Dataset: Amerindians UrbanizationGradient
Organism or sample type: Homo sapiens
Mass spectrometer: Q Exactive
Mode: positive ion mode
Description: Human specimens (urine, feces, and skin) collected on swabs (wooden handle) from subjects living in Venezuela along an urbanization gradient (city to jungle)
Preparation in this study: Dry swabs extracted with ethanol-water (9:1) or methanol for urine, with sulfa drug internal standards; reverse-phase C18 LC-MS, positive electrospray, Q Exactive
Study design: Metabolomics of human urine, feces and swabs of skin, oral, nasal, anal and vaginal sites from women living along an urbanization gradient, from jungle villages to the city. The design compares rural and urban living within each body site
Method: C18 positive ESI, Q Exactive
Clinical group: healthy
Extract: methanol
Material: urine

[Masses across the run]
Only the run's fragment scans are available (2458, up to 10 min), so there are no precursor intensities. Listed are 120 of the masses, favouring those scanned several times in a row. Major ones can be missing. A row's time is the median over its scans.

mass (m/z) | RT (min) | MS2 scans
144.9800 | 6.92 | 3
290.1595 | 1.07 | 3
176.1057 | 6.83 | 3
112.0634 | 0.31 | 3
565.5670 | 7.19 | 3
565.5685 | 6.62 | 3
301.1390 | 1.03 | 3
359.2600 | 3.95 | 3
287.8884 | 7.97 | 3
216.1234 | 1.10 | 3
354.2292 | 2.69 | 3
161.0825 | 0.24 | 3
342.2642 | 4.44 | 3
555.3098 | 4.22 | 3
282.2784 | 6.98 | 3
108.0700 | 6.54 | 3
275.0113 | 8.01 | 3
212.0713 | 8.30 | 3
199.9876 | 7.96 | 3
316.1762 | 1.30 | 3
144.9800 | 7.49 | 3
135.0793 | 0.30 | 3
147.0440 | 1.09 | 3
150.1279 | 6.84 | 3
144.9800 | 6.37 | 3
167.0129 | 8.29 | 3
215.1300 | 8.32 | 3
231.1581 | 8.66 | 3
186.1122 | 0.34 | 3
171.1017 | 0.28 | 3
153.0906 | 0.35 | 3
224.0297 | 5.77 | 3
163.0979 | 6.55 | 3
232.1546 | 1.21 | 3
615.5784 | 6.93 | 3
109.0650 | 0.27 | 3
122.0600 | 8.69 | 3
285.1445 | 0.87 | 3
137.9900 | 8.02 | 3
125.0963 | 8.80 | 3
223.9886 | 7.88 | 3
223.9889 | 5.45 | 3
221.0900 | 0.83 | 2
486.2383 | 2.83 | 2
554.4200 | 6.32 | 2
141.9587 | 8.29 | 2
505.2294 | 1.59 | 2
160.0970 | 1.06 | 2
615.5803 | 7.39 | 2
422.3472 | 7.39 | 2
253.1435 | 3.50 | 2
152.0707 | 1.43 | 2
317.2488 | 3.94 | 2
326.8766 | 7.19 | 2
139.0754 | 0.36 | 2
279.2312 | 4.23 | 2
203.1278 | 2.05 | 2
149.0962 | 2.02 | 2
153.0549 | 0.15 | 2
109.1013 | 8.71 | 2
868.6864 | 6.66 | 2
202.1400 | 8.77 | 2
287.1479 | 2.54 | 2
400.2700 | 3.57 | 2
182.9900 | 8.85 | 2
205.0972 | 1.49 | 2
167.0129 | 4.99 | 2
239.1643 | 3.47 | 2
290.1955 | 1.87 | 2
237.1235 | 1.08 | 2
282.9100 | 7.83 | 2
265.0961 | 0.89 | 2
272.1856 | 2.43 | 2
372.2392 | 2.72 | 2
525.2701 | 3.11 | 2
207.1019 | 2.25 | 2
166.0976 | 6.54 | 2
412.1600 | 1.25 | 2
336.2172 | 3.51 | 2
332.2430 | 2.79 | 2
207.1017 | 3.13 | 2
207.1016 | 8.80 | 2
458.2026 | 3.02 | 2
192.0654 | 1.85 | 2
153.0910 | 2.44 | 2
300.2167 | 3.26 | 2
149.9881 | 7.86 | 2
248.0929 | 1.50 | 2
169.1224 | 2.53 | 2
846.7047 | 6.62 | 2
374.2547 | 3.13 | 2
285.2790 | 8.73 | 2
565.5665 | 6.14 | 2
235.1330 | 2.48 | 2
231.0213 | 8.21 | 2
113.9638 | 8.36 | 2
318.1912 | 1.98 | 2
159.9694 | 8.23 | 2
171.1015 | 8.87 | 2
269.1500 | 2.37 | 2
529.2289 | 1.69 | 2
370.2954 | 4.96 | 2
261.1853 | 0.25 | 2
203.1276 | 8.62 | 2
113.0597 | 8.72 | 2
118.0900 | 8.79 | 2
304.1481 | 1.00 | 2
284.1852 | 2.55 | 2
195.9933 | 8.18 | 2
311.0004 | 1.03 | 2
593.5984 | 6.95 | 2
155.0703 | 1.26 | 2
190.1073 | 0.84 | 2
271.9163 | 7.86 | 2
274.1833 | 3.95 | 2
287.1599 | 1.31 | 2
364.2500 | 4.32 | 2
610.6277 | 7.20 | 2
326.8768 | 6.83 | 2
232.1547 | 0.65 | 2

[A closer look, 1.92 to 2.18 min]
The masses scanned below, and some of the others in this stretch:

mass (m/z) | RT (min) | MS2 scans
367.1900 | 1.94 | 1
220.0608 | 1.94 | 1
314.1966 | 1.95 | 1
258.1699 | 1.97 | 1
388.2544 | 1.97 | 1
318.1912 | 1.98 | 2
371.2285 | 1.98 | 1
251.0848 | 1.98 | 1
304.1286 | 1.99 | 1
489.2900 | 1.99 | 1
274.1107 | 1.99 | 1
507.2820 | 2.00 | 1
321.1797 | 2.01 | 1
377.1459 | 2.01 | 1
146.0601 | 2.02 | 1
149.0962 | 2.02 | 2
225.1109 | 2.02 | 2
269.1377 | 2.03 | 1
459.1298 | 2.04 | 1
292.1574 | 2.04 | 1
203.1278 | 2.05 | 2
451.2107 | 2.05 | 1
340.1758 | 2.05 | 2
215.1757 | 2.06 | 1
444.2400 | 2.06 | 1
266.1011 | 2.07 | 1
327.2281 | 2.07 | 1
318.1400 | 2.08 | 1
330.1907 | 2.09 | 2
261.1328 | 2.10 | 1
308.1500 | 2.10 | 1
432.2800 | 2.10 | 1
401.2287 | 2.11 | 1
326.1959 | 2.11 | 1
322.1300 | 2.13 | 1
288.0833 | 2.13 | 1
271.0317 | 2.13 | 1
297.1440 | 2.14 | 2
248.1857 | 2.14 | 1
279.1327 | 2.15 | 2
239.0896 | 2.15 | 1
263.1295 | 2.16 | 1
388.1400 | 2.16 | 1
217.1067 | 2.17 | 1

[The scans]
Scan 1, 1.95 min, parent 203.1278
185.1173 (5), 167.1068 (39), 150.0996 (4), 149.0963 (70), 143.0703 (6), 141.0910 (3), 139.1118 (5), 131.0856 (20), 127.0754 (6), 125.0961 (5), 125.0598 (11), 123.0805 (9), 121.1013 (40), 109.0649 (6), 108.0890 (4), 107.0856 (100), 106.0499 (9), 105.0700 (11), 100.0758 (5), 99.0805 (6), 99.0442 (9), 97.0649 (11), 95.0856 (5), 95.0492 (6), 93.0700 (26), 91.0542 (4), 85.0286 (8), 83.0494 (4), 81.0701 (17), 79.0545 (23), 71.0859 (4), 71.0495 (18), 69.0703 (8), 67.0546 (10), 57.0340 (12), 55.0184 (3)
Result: Likely formula C10H18O4 ([M+H]+, ion C10H19O4+). (p = 0.96).
Annotated peaks: 57.0340: C3H5O+ | 67.0546: C5H7+ | 69.0703: C5H9+ | 71.0495: C4H7O+ | 79.0545: C6H7+ | 81.0701: C6H9+ | 85.0286: C4H5O2+ | 93.0700: C7H9+ | 95.0492: C6H7O+ | 95.0856: C7H11+ | 97.0649: C6H9O+ | 99.0442: C5H7O2+ | 99.0805: C6H11O+ | 105.0700: C8H9+ | 107.0856: C8H11+ | 109.0649: C7H9O+ | 121.1013: C9H13+ | 123.0805: C8H11O+ | 125.0598: C7H9O2+ | 125.0961: C8H13O+ (C2H6O3 lost) | 127.0754: C7H11O2+ (C3H8O2 lost) | 131.0856: C10H11+ | 139.1118: C9H15O+ (CH2O2 + H2O lost) | 143.0703: C7H11O3+ (C3H8O lost) | 149.0963: C10H13O+ (3 H2O lost) | 167.1068: C10H15O2+ (2 H2O lost) | 185.1173: C10H17O3+ (H2O lost)

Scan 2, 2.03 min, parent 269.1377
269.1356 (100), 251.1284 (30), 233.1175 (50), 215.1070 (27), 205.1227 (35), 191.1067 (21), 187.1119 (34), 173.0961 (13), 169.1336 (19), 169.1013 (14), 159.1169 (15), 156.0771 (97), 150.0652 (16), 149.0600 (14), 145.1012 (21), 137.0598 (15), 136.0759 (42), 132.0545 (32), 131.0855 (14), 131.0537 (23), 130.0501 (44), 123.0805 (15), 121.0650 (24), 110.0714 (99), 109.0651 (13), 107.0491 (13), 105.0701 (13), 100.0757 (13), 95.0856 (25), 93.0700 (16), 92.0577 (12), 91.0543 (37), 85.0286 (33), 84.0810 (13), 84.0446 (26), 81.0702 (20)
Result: Neutral losses: H2O to 251.1284, 2 H2O to 233.1175, 3 H2O to 215.1070, CH2O2 + H2O to 205.1227. Small ions: 169.1013 C13H13+, 159.1169 C12H15+, 145.1012 C11H13+, 131.0855 C10H11+, 109.0651 C7H9O+, 105.0701 C8H9+, 95.0856 C7H11+, 93.0700 C7H9+, 91.0543 C7H7+, 85.0286 C4H5O2+, 84.0810 C5H10N+, 84.0446 C4H6NO+, 81.0702 C6H9+. Often a marker: 91.0543 (benzyl or tropylium), 84.0446 (glutamate or glutamine fragment); isomers are possible. No confident formula. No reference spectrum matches.

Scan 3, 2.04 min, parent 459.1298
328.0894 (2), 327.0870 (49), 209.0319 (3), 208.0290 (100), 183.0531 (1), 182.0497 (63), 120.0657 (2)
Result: [M+H]+ of C16H22N6O8S, probably CSc1nc(NC(=O)NC(C(=O)O)C(C)O)c2ncn(C3OC(CO)C(O)C3O)c2n1. (p = 0.74).
Possible structures for C16H22N6O8S [M+H]+ (probability): CSc1nc(NC(=O)NC(C(=O)O)C(C)O)c2ncn(C3OC(CO)C(O)C3O)c2n1, p=0.74 | other, p=0.26
Annotated peaks: 182.0497: C6H8N5S+ | 208.0290: C7H6N5OS+ | 327.0870: C11H15N6O4S+ (*n1cnc2c(NC(=O)NC(C(=O)O)C(C)O)nc(SC)nc21)

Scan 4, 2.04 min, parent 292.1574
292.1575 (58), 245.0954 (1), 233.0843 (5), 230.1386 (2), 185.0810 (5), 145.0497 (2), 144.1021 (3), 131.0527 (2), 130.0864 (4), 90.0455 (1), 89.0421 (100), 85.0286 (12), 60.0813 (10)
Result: Ion formula probably C13H26NO4S+. This scan alone may not settle the call. (p = 0.77).
Annotated peaks: 60.0813: C3H10N+ | 85.0286: C4H5O2+ | 89.0421: C4H9S+ | 130.0864: C6H12NO2+ | 185.0810: C9H13O4+ | 233.0843: C10H17O4S+ (C3H9N lost) | 292.1575: C13H26NO4S+ precursor

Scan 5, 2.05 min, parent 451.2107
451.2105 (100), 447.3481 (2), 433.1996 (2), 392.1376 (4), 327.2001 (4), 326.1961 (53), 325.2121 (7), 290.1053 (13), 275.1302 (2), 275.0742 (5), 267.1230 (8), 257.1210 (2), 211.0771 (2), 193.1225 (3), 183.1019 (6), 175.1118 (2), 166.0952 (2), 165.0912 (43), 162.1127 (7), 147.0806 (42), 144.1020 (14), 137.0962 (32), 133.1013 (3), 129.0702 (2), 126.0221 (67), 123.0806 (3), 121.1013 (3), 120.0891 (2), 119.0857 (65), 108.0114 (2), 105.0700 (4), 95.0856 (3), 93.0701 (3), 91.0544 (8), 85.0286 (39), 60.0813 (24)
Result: Likely formula C19H34N2O8S ([M+H]+, ion C19H35N2O8S+). (p = 0.72).
Possible structures for C19H34N2O8S [M+H]+ (probability): C[N+](C)(C)CC(CC(=O)[O-])OC(=O)CCCCCCC=CC(=O)NCCS(=O)(=O)O (in silico), p=0.17 | other, p=0.83
Annotated peaks: 60.0813: C3H10N+ | 85.0286: C4H5O2+ | 91.0544: C7H7+ | 93.0701: C7H9+ | 95.0856: C7H11+ | 105.0700: C8H9+ | 119.0857: C9H11+ | 121.1013: C9H13+ | 123.0806: C8H11O+ | 126.0221: C2H8NO3S+ | 133.1013: C10H13+ | 137.0962: C9H13O+ | 144.1020: C7H14NO2+ | 147.0806: C10H11O+ | 162.1127: C7H16NO3+ | 165.0912: C10H13O2+ | 183.1019: C10H15O3+ | 193.1225: C12H17O2+ | 267.1230: C14H19O5+ | 290.1053: C12H20NO5S+ | 325.2121: C17H29N2O4+ | 326.1961: C17H28NO5+ | 392.1376: C16H26NO8S+ (C3H9N lost) | 451.2105: C19H35N2O8S+ precursor

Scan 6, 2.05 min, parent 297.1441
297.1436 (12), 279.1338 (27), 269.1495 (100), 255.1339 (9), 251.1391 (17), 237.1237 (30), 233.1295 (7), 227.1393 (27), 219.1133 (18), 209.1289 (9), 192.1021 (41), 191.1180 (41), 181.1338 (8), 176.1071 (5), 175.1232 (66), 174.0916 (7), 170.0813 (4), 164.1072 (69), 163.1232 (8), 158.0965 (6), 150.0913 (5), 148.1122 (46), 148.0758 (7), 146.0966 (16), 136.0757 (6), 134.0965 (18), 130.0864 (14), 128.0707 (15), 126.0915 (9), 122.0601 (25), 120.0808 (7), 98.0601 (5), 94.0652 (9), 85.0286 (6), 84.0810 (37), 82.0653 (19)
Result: Likely formula C14H20N2O5 ([M+H]+, ion C14H21N2O5+). (p = 0.85).
Possible structures for C14H20N2O5 [M+H]+ (probability): CC(=O)NC(CCCCn1c(C=O)ccc1CO)C(=O)O (in silico), p=0.06 | CC(=O)OCc1ccc(C=O)n1CCCCC(N)C(=O)O (in silico), p=0.06 | other, p=0.88
Annotated peaks: 82.0653: C5H8N+ | 84.0810: C5H10N+ | 85.0286: C4H5O2+ | 94.0652: C6H8N+ | 98.0601: C5H8NO+ | 120.0808: C8H10N+ | 122.0601: C7H8NO+ | 126.0915: C7H12NO+ | 128.0707: C6H10NO2+ | 130.0864: C6H12NO2+ | 134.0965: C9H12N+ | 136.0757: C8H10NO+ | 146.0966: C10H12N+ | 148.0758: C9H10NO+ | 148.1122: C10H14N+ | 150.0913: C9H12NO+ | 158.0965: C11H12N+ | 163.1232: C10H15N2+ | 164.1072: C10H14NO+ | 170.0813: C8H12NO3+ | 174.0916: C11H12NO+ | 175.1232: C11H15N2+ | 176.1071: C11H14NO+ | 181.1338: C10H17N2O+ | 191.1180: C11H15N2O+ | 192.1021: C11H14NO2+ | 209.1289: C11H17N2O2+ (C3H4O3 lost) | 219.1133: C12H15N2O2+ (C2H6O3 lost) | 227.1393: C11H19N2O3+ (C3H2O2 lost) | 233.1295: C13H17N2O2+ (CH2O2 + H2O lost) | 237.1237: C12H17N2O3+ (C2H4O2 lost) | 251.1391: C13H19N2O3+ (CH2O2 lost) | 255.1339: C12H19N2O4+ (C2H2O lost) | 269.1495: C13H21N2O4+ (CO lost) | 279.1338: C14H19N2O4+ (H2O lost) | 297.1436: C14H21N2O5+ precursor

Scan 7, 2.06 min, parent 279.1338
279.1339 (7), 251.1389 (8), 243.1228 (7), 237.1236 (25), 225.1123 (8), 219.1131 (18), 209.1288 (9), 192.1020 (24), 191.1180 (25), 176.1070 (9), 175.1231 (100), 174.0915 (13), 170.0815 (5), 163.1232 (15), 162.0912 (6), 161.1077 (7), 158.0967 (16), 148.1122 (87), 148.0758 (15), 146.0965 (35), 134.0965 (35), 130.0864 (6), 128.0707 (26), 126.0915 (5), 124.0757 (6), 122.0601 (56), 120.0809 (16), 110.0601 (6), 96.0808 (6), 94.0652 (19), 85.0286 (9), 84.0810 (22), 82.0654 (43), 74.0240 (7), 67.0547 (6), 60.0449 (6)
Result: Elutes with scan 6, and together they fit one molecule, C14H20N2O5, as [M+H]+ there and [M+H-H2O]+ here. The ion is then C14H19N2O4+.
Annotated peaks: 60.0449: C2H6NO+ | 67.0547: C5H7+ | 74.0240: C2H4NO2+ | 82.0654: C5H8N+ | 84.0810: C5H10N+ | 85.0286: C4H5O2+ | 94.0652: C6H8N+ | 96.0808: C6H10N+ | 110.0601: C6H8NO+ | 120.0809: C8H10N+ | 122.0601: C7H8NO+ | 124.0757: C7H10NO+ | 126.0915: C7H12NO+ | 128.0707: C6H10NO2+ | 130.0864: C6H12NO2+ | 134.0965: C9H12N+ | 146.0965: C10H12N+ | 148.0758: C9H10NO+ | 148.1122: C10H14N+ | 158.0967: C11H12N+ | 161.1077: C10H13N2+ | 162.0912: C10H12NO+ | 163.1232: C10H15N2+ | 170.0815: C8H12NO3+ | 174.0915: C11H12NO+ | 175.1231: C11H15N2+ | 176.1070: C11H14NO+ | 191.1180: C11H15N2O+ (C3H4O3 lost) | 192.1020: C11H14NO2+ (C3H5NO2 lost) | 209.1288: C11H17N2O2+ (C3H2O2 lost) | 219.1131: C12H15N2O2+ (C2H4O2 lost) | 225.1123: C12H17O4+ (C2H2N2 lost) | 237.1236: C12H17N2O3+ (C2H2O lost) | 251.1389: C13H19N2O3+ (CO lost) | 279.1339: C14H19N2O4+ precursor

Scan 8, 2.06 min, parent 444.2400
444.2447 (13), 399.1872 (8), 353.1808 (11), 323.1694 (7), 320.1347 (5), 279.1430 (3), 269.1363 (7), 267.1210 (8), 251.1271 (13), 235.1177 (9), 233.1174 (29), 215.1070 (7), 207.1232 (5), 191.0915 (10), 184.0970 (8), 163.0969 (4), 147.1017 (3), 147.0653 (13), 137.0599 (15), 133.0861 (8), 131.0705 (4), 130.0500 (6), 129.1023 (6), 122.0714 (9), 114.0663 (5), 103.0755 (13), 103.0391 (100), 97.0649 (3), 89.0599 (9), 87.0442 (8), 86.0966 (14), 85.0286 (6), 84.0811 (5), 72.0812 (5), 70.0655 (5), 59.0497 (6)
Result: Small ions: 130.0500 C5H8NO3+, 103.0391 C4H7O3+, 89.0599 C4H9O2+, 87.0442 C4H7O2+, 86.0966 C5H12N+, 85.0286 C4H5O2+, 84.0811 C5H10N+, 59.0497 C3H7O+. No confident formula. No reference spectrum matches.

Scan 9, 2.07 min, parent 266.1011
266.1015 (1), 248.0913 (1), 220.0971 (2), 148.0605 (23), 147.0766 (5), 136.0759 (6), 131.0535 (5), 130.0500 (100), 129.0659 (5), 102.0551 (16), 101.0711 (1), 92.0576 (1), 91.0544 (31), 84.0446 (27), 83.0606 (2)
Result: C13H15NO5, seen as [M+H]+. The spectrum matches N-Phenylacetylglutamic acid, O=C(O)CCC(NC(=O)Cc1ccccc1)C(=O)O (MSI level 2). Stereochemistry is not determined.
Annotated peaks: 84.0446: C4H6NO+ | 91.0544: C7H7+ benzyl/tropylium | 102.0551: C4H8NO2+ | 130.0500: C5H8NO3+ | 148.0605: C5H10NO4+ (*NC(CCC(=O)O)C(=O)O) | 220.0971: C12H14NO3+ (CH2O2 lost) | 266.1015: C13H16NO5+ precursor

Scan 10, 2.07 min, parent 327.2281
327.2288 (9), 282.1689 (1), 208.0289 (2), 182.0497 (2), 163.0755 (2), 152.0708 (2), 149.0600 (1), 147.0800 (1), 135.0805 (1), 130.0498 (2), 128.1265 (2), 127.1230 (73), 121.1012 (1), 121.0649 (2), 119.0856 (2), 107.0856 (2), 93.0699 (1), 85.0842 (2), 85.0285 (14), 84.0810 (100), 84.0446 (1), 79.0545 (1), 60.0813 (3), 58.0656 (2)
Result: Formula candidates: C17H31N2O4+ 0.54. Under C17H31N2O4+: fragment formulas: 127.1230 C7H15N2+, 85.0285 C4H5O2+, 84.0810 C5H10N+. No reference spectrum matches.

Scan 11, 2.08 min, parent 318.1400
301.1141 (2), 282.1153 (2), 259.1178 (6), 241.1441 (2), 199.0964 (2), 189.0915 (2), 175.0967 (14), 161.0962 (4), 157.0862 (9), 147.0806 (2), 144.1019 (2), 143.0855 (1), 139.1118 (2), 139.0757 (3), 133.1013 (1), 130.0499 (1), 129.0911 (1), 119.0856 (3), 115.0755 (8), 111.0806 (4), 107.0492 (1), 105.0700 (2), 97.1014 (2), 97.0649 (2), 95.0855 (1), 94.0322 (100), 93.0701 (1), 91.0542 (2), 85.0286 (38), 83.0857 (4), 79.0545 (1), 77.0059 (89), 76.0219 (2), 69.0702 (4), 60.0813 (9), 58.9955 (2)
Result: Small ions: 85.0286 C4H5O2+, 60.0813 C3H10N+. Often a marker: 85.0286 (the acylcarnitine marker); isomers are possible. No confident formula. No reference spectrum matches.

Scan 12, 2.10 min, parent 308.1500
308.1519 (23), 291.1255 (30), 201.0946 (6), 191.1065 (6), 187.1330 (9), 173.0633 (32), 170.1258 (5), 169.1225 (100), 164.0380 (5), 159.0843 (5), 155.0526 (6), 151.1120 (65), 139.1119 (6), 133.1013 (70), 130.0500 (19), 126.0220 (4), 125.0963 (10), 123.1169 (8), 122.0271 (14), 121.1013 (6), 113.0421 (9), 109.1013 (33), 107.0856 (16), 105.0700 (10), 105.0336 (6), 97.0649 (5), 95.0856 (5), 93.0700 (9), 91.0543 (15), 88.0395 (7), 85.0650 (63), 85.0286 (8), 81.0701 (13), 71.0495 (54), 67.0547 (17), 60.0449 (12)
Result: Ion formula probably C16H22NO5+. This scan alone may not settle the call. (p = 0.72).
Annotated peaks: 60.0449: C2H6NO+ | 67.0547: C5H7+ | 71.0495: C4H7O+ | 81.0701: C6H9+ | 85.0286: C4H5O2+ | 85.0650: C5H9O+ | 88.0395: C3H6NO2+ | 91.0543: C7H7+ | 93.0700: C7H9+ | 95.0856: C7H11+ | 97.0649: C6H9O+ | 105.0336: C7H5O+ | 105.0700: C8H9+ | 107.0856: C8H11+ | 109.1013: C8H13+ | 121.1013: C9H13+ | 123.1169: C9H15+ | 125.0963: C8H13O+ | 130.0500: C5H8NO3+ | 133.1013: C10H13+ | 139.1119: C9H15O+ | 151.1120: C10H15O+ | 169.1225: C10H17O2+ | 187.1330: C10H19O3+ | 191.1065: C12H15O2+ | 308.1519: C16H22NO5+ precursor

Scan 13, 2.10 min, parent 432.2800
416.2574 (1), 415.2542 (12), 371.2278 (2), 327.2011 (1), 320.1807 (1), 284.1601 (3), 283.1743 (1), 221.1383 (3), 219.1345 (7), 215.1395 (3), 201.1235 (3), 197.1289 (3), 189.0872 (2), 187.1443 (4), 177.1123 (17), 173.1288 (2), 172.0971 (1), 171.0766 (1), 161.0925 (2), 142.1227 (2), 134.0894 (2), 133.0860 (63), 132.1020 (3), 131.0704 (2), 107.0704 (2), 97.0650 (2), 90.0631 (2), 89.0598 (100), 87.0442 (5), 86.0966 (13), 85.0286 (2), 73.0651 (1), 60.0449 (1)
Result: [M+NH4]+ of C18H38O10, probably Nonaethylene glycol, OCCOCCOCCOCCOCCOCCOCCOCCOCCO. (p = 0.79).
Possible structures for C18H38O10 [M+NH4]+ (probability): Nonaethylene glycol, OCCOCCOCCOCCOCCOCCOCCOCCOCCO, p=0.79 | other, p=0.21
Annotated peaks: 87.0442: C4H7O2+ | 89.0598: C4H9O2+ (*CCOCCO) | 133.0860: C6H13O3+ (*CCOCCOCCO) | 177.1123: C8H17O4+ (*CCOCCOCCOCCO) | 415.2542: C18H39O10+ (NH3 lost)

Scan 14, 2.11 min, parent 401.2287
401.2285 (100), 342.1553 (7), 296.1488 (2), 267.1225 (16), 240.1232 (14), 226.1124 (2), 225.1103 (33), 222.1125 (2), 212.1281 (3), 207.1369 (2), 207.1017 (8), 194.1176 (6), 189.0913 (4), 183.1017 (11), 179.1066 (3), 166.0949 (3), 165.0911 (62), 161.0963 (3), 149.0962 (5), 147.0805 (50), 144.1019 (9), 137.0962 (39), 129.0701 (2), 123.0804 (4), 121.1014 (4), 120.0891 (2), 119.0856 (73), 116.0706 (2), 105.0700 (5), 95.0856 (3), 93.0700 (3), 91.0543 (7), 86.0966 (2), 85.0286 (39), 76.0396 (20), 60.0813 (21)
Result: Ion formula probably C22H34NaO5+. The call may need more than this one scan. (p = 0.58).
Annotated peaks: 85.0286: C4H5O2+ | 91.0543: C7H7+ | 105.0700: C8H9+ | 119.0856: C9H11+ | 121.1014: C9H13+ | 123.0804: C8H11O+ | 137.0962: C9H13O+ | 147.0805: C10H11O+ | 149.0962: C10H13O+ | 165.0911: C10H13O2+ | 183.1017: C10H15O3+ | 189.0913: C12H13O2+ | 207.1017: C12H15O3+ | 225.1103: C10H18NaO4+ | 267.1225: C14H19O5+ | 401.2285: C22H34NaO5+ precursor

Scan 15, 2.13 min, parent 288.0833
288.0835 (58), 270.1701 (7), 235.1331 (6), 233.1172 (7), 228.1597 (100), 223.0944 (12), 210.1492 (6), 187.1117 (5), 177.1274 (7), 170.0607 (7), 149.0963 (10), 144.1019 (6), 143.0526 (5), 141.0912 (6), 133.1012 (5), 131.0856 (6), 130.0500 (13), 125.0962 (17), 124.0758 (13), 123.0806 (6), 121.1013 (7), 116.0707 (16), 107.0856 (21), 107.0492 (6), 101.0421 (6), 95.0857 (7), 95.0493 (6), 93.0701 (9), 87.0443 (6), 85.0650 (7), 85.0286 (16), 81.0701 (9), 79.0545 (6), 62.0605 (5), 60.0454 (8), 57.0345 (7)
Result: Appears at about the same time as scan 9, and together they fit one molecule, C13H15NO5, as [M+H]+ there and [M+Na]+ here. Without that clue: Small ions: 133.1012 C10H13+, 131.0856 C10H11+, 130.0500 C5H8NO3+, 121.1013 C9H13+, 116.0707 C5H10NO2+, 107.0856 C8H11+, 95.0857 C7H11+, 93.0701 C7H9+, 87.0443 C4H7O2+, 85.0286 C4H5O2+, 81.0701 C6H9+, 79.0545 C6H7+, 62.0605 C2H8NO+. No confident formula. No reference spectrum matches.

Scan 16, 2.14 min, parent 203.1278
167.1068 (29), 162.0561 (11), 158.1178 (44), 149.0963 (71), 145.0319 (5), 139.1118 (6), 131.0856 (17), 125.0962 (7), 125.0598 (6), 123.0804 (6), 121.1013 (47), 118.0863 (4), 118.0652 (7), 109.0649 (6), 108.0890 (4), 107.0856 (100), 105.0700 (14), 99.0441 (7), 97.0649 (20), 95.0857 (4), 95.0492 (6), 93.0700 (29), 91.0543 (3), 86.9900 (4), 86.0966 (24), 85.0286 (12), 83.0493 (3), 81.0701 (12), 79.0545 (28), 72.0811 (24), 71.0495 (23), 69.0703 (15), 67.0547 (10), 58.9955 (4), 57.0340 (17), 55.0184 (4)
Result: Neutral losses: 2 H2O to 167.1068, 3 H2O to 149.0963. Small ions: 118.0652 C8H8N+, 86.0966 C5H12N+, 85.0286 C4H5O2+, 81.0701 C6H9+, 72.0811 C4H10N+, 71.0495 C4H7O+, 69.0703 C5H9+, 67.0547 C5H7+, 57.0340 C3H5O+. Often a marker: 86.0966 (leucine or isoleucine immonium); isomers are possible. No confident formula. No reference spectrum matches.

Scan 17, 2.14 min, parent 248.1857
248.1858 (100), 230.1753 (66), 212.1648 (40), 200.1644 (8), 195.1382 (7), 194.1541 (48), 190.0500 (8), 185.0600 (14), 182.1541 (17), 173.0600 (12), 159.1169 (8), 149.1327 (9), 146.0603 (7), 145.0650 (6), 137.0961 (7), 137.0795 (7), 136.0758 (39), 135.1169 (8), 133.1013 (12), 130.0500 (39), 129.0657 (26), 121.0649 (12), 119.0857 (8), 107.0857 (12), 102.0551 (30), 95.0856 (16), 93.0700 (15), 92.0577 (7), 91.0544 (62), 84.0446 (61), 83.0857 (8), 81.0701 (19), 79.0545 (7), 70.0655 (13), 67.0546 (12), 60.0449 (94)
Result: Tentatively the lipid SPB 12:1;O4 (C12H25NO4, [M+H]+). (p = 0.56).
Annotated peaks: 60.0449: C2H6NO+ | 67.0546: C5H7+ | 70.0655: C4H8N+ | 79.0545: C6H7+ | 81.0701: C6H9+ | 83.0857: C6H11+ | 84.0446: C4H6NO+ | 91.0544: C7H7+ | 93.0700: C7H9+ | 95.0856: C7H11+ | 102.0551: C4H8NO2+ | 107.0857: C8H11+ | 119.0857: C9H11+ | 121.0649: C8H9O+ | 130.0500: C5H8NO3+ | 133.1013: C10H13+ | 135.1169: C10H15+ | 136.0758: C8H10NO+ | 137.0961: C9H13O+ | 149.1327: C11H17+ | 159.1169: C12H15+ | 182.1541: C11H20NO+ | 194.1541: C12H20NO+ (3 H2O lost) | 195.1382: C12H19O2+ (2 H2O + NH3 lost) | 200.1644: C11H22NO2+ (CH4O2 lost) | 212.1648: C12H22NO2+ (2 H2O lost) | 230.1753: C12H24NO3+ (H2O lost) | 248.1858: C12H26NO4+ precursor

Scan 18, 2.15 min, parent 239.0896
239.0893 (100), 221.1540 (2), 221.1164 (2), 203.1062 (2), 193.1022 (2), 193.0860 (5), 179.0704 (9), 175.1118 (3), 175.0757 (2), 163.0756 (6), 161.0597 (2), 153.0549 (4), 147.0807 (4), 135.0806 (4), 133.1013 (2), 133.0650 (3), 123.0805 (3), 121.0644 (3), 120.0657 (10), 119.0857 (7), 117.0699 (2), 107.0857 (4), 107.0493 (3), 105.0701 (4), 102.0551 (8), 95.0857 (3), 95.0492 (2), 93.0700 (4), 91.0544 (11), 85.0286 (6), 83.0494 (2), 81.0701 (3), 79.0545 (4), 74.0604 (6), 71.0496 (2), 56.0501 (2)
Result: Likely formula C10H16O5 ([M+Na]+, ion C10H16NaO5+). Another ion of the same compound would help confirm this. (p = 0.86).
Annotated peaks: 71.0496: C4H7O+ | 79.0545: C6H7+ | 81.0701: C6H9+ | 83.0494: C5H7O+ | 85.0286: C4H5O2+ | 91.0544: C7H7+ | 93.0700: C7H9+ | 95.0492: C6H7O+ | 95.0857: C7H11+ | 105.0701: C8H9+ | 107.0493: C7H7O+ | 107.0857: C8H11+ | 117.0699: C9H9+ | 119.0857: C9H11+ | 121.0644: C8H9O+ | 123.0805: C8H11O+ | 133.0650: C9H9O+ | 135.0806: C9H11O+ | 147.0807: C10H11O+ | 153.0549: C8H9O3+ | 161.0597: C10H9O2+ | 163.0756: C10H11O2+ | 179.0704: C10H11O3+ | 239.0893: C10H16NaO5+ precursor

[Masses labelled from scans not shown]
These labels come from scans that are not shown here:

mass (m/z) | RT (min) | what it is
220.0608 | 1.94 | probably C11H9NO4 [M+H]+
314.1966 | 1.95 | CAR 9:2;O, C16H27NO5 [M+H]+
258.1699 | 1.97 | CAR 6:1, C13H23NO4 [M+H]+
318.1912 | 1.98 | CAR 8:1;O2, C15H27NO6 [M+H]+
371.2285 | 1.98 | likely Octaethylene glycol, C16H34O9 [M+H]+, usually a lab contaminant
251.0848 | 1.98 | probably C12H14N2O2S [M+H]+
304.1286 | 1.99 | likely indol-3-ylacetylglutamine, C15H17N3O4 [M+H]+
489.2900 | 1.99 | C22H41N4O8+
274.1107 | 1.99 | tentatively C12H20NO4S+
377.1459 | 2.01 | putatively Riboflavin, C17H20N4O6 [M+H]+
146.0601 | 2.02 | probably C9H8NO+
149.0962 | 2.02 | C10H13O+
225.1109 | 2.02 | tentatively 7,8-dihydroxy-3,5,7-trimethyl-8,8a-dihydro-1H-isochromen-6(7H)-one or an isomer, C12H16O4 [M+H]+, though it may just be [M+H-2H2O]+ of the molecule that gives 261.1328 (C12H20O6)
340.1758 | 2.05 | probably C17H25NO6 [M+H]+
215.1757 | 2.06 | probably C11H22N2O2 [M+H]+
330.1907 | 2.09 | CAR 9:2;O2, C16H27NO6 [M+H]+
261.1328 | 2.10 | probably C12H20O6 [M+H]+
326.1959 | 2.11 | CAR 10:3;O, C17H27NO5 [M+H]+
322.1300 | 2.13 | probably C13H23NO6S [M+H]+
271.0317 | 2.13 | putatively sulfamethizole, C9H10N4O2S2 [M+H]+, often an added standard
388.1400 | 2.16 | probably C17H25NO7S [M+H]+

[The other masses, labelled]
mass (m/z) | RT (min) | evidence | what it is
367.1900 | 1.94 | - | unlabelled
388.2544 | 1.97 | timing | probably [M+NH4]+ of the molecule that gives 371.2285 (likely Octaethylene glycol), usually a lab contaminant
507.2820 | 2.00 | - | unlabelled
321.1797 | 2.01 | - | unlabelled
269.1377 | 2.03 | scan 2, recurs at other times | unlabelled (perhaps background, or a peak's tail)
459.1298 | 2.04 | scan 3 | likely CSc1nc(NC(=O)NC(C(=O)O)C(C)O)c2ncn(C3OC(CO)C(O)C3O)c2n1, C16H22N6O8S [M+H]+
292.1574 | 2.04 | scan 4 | tentatively C13H26NO4S+
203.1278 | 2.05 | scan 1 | probably C10H18O4 [M+H]+
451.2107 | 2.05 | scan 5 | probably C19H34N2O8S [M+H]+
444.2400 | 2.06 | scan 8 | unlabelled
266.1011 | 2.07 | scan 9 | putatively N-Phenylacetylglutamic acid, C13H15NO5 [M+H]+
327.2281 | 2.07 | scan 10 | unlabelled
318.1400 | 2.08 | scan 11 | unlabelled
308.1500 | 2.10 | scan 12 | tentatively C16H22NO5+
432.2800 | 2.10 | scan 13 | likely Nonaethylene glycol, C18H38O10 [M+NH4]+, usually a lab contaminant
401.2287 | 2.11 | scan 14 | tentatively C22H34NaO5+
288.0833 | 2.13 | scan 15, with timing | probably [M+Na]+ of the molecule that gives 266.1011 (putatively N-Phenylacetylglutamic acid)
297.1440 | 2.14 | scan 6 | probably C14H20N2O5 [M+H]+
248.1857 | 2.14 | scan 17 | tentatively SPB 12:1;O4, C12H25NO4 [M+H]+
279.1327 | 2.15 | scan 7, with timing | probably [M+H-H2O]+ of the molecule that gives 297.1440 (C14H20N2O5)
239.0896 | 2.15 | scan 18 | probably C10H16O5 [M+Na]+
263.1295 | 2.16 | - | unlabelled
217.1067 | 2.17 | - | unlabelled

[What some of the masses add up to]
- At 1.98 min, 2 masses probably come from one molecule, likely Octaethylene glycol (C16H34O9), usually a lab contaminant: 371.2285 [M+H]+ and 388.2544 [M+NH4]+.
- At 2.07 min, 2 masses probably come from one molecule, putatively N-Phenylacetylglutamic acid (C13H15NO5): 266.1011 [M+H]+ and 288.0833 [M+Na]+.
- At 2.14 min, 2 masses probably come from one molecule, C14H20N2O5: 297.1440 [M+H]+ and 279.1327 [M+H-H2O]+.